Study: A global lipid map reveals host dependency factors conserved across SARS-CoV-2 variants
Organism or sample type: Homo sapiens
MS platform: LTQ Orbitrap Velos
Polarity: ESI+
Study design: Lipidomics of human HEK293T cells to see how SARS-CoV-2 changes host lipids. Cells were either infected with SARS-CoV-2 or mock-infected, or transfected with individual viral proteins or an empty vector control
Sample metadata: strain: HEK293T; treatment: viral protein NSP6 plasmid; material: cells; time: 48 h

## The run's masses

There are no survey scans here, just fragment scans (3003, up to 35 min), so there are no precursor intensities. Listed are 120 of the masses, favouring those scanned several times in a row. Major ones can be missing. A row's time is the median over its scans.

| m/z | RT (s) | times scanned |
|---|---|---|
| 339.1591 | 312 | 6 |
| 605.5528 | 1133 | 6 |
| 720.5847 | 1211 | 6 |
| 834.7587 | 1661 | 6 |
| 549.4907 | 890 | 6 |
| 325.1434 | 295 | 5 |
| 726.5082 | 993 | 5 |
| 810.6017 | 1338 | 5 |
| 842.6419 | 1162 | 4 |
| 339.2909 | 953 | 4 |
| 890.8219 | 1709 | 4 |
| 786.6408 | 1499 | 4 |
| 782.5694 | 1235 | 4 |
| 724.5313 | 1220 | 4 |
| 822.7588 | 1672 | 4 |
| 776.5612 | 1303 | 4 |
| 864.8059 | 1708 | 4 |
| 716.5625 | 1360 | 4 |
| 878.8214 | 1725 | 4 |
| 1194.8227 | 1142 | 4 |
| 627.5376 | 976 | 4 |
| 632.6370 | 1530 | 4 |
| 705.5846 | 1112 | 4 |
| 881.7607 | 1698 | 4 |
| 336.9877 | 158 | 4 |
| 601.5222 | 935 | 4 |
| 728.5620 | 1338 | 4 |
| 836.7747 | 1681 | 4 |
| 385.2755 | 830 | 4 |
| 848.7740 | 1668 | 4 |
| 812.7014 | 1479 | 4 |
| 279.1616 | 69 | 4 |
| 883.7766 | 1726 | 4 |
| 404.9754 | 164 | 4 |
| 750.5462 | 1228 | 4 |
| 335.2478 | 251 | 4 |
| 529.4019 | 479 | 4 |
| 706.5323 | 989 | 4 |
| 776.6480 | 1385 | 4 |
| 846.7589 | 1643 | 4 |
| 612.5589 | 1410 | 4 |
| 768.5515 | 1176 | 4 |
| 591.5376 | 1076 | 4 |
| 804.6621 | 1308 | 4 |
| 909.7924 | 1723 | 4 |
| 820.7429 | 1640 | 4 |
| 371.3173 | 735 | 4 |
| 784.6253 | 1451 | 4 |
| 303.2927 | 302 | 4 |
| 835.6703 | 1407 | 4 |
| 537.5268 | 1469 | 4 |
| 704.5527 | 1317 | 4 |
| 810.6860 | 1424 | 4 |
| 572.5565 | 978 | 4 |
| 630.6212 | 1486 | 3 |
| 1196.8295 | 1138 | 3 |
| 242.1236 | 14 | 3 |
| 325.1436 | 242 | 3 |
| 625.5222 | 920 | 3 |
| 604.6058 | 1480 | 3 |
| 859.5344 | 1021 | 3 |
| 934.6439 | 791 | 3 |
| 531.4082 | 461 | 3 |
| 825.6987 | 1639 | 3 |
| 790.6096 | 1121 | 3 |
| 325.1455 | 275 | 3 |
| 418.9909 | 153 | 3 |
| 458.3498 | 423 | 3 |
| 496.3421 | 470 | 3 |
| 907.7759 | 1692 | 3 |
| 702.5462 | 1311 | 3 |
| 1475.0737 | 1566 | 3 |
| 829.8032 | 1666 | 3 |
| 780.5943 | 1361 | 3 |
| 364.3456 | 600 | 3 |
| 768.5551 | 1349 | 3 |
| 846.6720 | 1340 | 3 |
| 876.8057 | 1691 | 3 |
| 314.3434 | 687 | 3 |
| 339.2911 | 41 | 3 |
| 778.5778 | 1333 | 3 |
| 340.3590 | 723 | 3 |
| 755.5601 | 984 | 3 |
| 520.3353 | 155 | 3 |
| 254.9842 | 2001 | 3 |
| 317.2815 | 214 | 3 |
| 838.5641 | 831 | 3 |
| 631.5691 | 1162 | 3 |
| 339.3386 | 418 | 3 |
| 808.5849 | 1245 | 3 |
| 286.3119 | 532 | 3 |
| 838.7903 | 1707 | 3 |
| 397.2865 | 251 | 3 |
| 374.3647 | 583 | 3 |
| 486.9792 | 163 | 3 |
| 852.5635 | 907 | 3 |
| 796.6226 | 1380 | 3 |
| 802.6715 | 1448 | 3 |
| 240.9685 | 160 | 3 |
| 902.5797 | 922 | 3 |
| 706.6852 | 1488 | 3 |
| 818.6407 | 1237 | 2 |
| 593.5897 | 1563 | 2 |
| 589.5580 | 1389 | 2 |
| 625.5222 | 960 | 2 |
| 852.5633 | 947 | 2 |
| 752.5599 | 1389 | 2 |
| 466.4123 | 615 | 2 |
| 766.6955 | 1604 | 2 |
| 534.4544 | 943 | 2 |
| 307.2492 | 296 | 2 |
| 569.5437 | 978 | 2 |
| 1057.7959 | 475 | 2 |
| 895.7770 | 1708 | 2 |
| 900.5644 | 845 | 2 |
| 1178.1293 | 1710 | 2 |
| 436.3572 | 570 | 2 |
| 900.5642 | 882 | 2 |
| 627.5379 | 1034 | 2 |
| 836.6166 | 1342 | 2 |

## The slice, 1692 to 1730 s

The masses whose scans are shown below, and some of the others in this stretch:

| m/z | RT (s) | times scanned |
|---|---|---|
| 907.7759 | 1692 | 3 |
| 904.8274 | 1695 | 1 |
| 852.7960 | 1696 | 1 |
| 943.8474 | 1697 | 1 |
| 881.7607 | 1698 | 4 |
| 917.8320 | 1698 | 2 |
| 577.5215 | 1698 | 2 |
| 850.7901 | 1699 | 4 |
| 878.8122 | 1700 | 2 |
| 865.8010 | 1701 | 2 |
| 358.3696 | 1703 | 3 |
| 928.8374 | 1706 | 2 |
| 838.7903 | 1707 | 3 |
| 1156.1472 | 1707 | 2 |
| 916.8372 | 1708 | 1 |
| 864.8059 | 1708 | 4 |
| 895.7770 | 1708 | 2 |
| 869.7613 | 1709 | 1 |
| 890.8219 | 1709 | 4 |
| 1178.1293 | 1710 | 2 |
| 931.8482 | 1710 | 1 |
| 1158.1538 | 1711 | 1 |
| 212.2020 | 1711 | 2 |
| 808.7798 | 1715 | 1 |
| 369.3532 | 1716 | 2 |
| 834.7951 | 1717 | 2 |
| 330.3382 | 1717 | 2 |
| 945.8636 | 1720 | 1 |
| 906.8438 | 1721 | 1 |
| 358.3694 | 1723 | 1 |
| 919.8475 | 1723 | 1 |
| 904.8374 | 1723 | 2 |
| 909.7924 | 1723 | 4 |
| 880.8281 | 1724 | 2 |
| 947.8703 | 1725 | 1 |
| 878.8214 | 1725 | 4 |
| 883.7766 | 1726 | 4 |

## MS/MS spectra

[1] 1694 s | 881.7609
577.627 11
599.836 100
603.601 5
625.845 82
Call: Composition C55H102NaO6+; not identified further. This scan alone may not settle the call. Much of the strong signal is not assigned to this ion.

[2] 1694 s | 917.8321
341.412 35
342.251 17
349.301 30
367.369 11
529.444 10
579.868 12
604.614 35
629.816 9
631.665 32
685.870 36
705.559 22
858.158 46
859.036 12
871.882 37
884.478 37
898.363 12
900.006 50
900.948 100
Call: Ion formula probably C57H109N2O6+. Another ion of the same compound would help confirm this. Much of the strong signal is not assigned to this ion.

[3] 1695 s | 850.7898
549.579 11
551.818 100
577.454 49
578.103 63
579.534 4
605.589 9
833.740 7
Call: Ion formula probably C53H104NO6+. Much of the strong signal is not assigned to this ion.

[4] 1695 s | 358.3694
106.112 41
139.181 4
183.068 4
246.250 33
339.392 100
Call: Ion formula probably C22H48NO2+.

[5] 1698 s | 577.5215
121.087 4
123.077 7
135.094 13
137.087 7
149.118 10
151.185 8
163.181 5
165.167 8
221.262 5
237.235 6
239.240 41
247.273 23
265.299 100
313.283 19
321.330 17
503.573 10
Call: Composition C37H69O4+; not identified further. This scan alone may not settle the call. Much of the strong signal is not assigned to this ion.

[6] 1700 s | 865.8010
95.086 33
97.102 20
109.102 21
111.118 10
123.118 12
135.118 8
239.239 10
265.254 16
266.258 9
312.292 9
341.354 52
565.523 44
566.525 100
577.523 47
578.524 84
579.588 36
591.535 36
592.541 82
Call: Ion formula probably C53H105N2O6+. This scan alone may not settle the call.
Peak formulas, by exact mass: 95.086: C7H11+; 97.102: C7H13+; 109.102: C8H13+; 111.118: C8H15+; 123.118: C9H15+; 135.118: C10H15+; 239.239: C16H31O+; 265.254: C18H33O+; 312.292: C19H38NO2+; 341.354: C21H45N2O+; 565.523: C36H69O4+; 577.523: C37H69O4+; 591.535: C33H71N2O6+

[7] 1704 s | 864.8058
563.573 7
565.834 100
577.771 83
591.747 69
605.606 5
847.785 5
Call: Ion formula probably C54H106NO6+.

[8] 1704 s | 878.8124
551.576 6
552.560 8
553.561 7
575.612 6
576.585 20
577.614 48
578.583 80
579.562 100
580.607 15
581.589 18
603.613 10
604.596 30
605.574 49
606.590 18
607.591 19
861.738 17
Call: Composition C55H106NO6+; not identified further. What was isolated is the M+2 isotope of that ion.

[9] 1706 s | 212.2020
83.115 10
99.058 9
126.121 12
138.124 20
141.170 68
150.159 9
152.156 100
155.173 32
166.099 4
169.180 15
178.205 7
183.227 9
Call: Ion formula probably C13H26NO+. This scan alone may not settle the call. Much of the strong signal is not assigned to this ion.

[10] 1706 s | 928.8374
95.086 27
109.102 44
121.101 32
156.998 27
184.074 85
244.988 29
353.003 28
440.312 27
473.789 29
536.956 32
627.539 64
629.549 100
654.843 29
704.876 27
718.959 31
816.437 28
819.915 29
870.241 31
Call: Small ions: 121.101 C9H13+, 109.102 C8H13+, 95.086 C7H11+. No formula scored well. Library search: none.

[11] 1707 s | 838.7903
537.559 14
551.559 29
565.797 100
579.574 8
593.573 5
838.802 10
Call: Ion formula probably C52H104NO6+. Much of the strong signal is not assigned to this ion.

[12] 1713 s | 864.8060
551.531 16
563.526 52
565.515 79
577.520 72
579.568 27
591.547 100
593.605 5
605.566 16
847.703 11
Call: Composition C54H106NO6+; not identified further.

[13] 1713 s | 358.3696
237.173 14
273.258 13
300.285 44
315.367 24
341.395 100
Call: Composition C22H48NO2+; not identified further.

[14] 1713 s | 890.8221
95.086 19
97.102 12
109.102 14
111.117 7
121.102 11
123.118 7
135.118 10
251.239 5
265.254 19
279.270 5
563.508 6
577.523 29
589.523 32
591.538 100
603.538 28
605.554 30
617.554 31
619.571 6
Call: Lipid: TG 53:2 (C56H104O6, [M+NH4]+).
Peak formulas, by exact mass: 95.086: C7H11+; 97.102: C7H13+; 109.102: C8H13+; 111.117: C8H15+; 121.102: C9H13+; 123.118: C9H15+; 135.118: C10H15+; 251.239: C17H31O+; 265.254: C18H33O+; 279.270: C19H35O+; 563.508: C36H67O4+; 577.523: C37H69O4+; 589.523: C38H69O4+; 591.538: C38H71O4+; 603.538: C39H71O4+; 605.554: C39H73O4+; 617.554: C40H73O4+; 619.571: C40H75O4+

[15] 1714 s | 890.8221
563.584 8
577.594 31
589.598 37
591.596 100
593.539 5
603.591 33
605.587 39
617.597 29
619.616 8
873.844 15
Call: Ion formula probably C56H108NO6+.

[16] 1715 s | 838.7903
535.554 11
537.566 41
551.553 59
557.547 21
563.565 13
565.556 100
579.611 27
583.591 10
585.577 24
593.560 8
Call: Composition C52H104NO6+; not identified further.

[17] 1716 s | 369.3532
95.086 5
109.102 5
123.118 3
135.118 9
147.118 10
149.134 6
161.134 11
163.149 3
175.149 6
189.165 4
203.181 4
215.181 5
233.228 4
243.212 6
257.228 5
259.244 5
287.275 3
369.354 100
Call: Composition C27H45+; not identified further.
Peak formulas, by exact mass: 95.086: C7H11+; 109.102: C8H13+; 123.118: C9H15+; 135.118: C10H15+; 147.118: C11H15+; 149.134: C11H17+; 161.134: C12H17+; 163.149: C12H19+; 175.149: C13H19+; 189.165: C14H21+; 203.181: C15H23+; 215.181: C16H23+; 233.228: C17H29+; 243.212: C18H27+; 257.228: C19H29+; 259.244: C19H31+; 287.275: C21H35+; 369.354: C27H45+ precursor

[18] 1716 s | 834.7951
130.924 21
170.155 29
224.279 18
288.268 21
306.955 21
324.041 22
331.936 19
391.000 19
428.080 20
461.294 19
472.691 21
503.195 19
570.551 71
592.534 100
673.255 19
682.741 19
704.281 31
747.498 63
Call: Ion formula probably C53H104NO5+.

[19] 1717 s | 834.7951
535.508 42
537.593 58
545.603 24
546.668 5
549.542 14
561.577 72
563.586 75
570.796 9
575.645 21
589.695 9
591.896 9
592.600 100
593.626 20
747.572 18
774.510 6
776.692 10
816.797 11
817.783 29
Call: Ion formula probably C53H104NO5+.

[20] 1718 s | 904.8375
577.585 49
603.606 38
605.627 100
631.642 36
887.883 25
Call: Likely formula C57H106O6 ([M+NH4]+, ion C57H110NO6+). This scan alone may not settle the call.
Peak formulas, by exact mass: 605.627: C41H81O2+; 631.642: C43H83O2+

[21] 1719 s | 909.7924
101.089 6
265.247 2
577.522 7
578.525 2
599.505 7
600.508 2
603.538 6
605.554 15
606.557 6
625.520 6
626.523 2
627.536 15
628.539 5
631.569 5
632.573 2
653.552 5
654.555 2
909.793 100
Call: Appears at about the same time as scan 20, and together they fit one molecule, C57H106O6, as [M+NH4]+ there and [M+Na]+ here. That would make the ion C57H106NaO6+.
Peak formulas, by exact mass: 577.522: C37H69O4+; 603.538: C39H71O4+; 605.554: C39H73O4+; 625.520: C39H70NaO4+; 627.536: C39H72NaO4+; 653.552: C41H74NaO4+; 909.793: C57H106NaO6+ precursor

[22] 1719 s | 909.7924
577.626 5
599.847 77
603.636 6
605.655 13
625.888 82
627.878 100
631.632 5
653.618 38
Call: Comes out with scan 20, and the two masses fit one molecule, C57H106O6, as [M+NH4]+ there and [M+Na]+ here. So this ion is probably C57H106NaO6+.

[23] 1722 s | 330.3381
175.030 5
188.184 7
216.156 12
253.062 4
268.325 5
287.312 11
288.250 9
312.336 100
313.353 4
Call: Ion formula probably C20H44NO2+. Much of the strong signal is not assigned to this ion.

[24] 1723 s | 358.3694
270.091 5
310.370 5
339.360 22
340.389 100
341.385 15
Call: Ion formula probably C22H48NO2+. Much of the strong signal is not assigned to this ion.

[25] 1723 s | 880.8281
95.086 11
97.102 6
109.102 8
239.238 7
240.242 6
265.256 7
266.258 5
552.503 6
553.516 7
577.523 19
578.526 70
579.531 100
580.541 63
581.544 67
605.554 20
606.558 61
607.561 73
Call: Composition C55H108NO6+; not identified further. What was isolated is the M+2 isotope of that ion.

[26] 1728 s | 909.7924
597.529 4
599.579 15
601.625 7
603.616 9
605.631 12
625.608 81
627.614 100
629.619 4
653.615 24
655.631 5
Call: Elutes with scan 20, and together they fit one molecule, C57H106O6, as [M+NH4]+ there and [M+Na]+ here. The ion is then C57H106NaO6+.

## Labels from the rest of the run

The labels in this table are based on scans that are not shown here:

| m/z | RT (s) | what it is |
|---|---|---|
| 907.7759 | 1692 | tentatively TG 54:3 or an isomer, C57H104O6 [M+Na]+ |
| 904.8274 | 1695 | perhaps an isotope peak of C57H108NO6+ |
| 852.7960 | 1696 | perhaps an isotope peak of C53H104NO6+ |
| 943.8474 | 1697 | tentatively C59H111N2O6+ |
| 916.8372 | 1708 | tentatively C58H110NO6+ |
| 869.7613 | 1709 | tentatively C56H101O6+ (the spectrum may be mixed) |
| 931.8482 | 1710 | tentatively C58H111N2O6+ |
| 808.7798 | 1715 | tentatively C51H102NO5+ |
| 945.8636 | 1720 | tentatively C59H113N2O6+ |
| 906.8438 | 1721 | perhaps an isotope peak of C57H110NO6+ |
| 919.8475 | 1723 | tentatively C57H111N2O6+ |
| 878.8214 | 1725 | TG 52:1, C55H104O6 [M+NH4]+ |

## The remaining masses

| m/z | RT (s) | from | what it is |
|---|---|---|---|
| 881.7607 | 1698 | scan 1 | probably C55H102NaO6+ (the spectrum may be mixed) |
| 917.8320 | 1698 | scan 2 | tentatively C57H109N2O6+ (the spectrum may be mixed) |
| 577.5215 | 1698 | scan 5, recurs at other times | probably C37H69O4+ (the spectrum may be mixed) (perhaps background, or a peak's tail) |
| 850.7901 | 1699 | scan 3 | tentatively C53H104NO6+ (the spectrum may be mixed) |
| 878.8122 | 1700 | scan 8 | perhaps an isotope peak of C55H106NO6+ |
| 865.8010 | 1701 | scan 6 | tentatively C53H105N2O6+ |
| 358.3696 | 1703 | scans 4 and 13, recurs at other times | tentatively C22H48NO2+ (perhaps background, or a peak's tail) |
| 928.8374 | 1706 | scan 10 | unlabelled |
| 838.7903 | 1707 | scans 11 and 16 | tentatively C52H104NO6+ (the spectrum may be mixed) |
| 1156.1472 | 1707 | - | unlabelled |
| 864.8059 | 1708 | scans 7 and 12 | tentatively C54H106NO6+ |
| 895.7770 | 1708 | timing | probably [M+Na]+ of the molecule that gives 890.8219 (TG 53:2) |
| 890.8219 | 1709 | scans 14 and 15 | TG 53:2, C56H104O6 [M+NH4]+ |
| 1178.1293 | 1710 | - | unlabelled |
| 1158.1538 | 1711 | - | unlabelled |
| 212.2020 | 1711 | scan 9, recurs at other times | tentatively C13H26NO+ (the spectrum may be mixed) (perhaps background, or a peak's tail) |
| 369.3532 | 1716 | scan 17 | C27H45+ |
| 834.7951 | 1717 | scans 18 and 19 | tentatively C53H104NO5+ |
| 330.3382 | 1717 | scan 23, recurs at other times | tentatively C20H44NO2+ (the spectrum may be mixed) (perhaps background, or a peak's tail) |
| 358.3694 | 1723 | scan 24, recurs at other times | tentatively C22H48NO2+ (the spectrum may be mixed) (perhaps background, or a peak's tail) |
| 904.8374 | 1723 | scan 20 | probably C57H106O6 [M+NH4]+ |
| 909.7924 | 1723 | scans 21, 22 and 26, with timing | probably [M+Na]+ of the molecule that gives 904.8374 (C57H106O6) |
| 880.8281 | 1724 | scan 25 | perhaps an isotope peak of C55H108NO6+ |
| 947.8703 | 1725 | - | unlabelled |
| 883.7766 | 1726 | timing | probably [M+Na]+ of the molecule that gives 878.8214 (TG 52:1) |

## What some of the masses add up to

- At 1709 s, 2 masses probably come from one molecule, TG 53:2 (C56H104O6): 890.8219 [M+NH4]+ and 895.7770 [M+Na]+.
- At 1723 s, 2 masses probably come from one molecule, C57H106O6: 904.8374 [M+NH4]+ and 909.7924 [M+Na]+.
- At 1725 s, 2 masses probably come from one molecule, TG 52:1 (C55H104O6): 878.8214 [M+NH4]+ and 883.7766 [M+Na]+.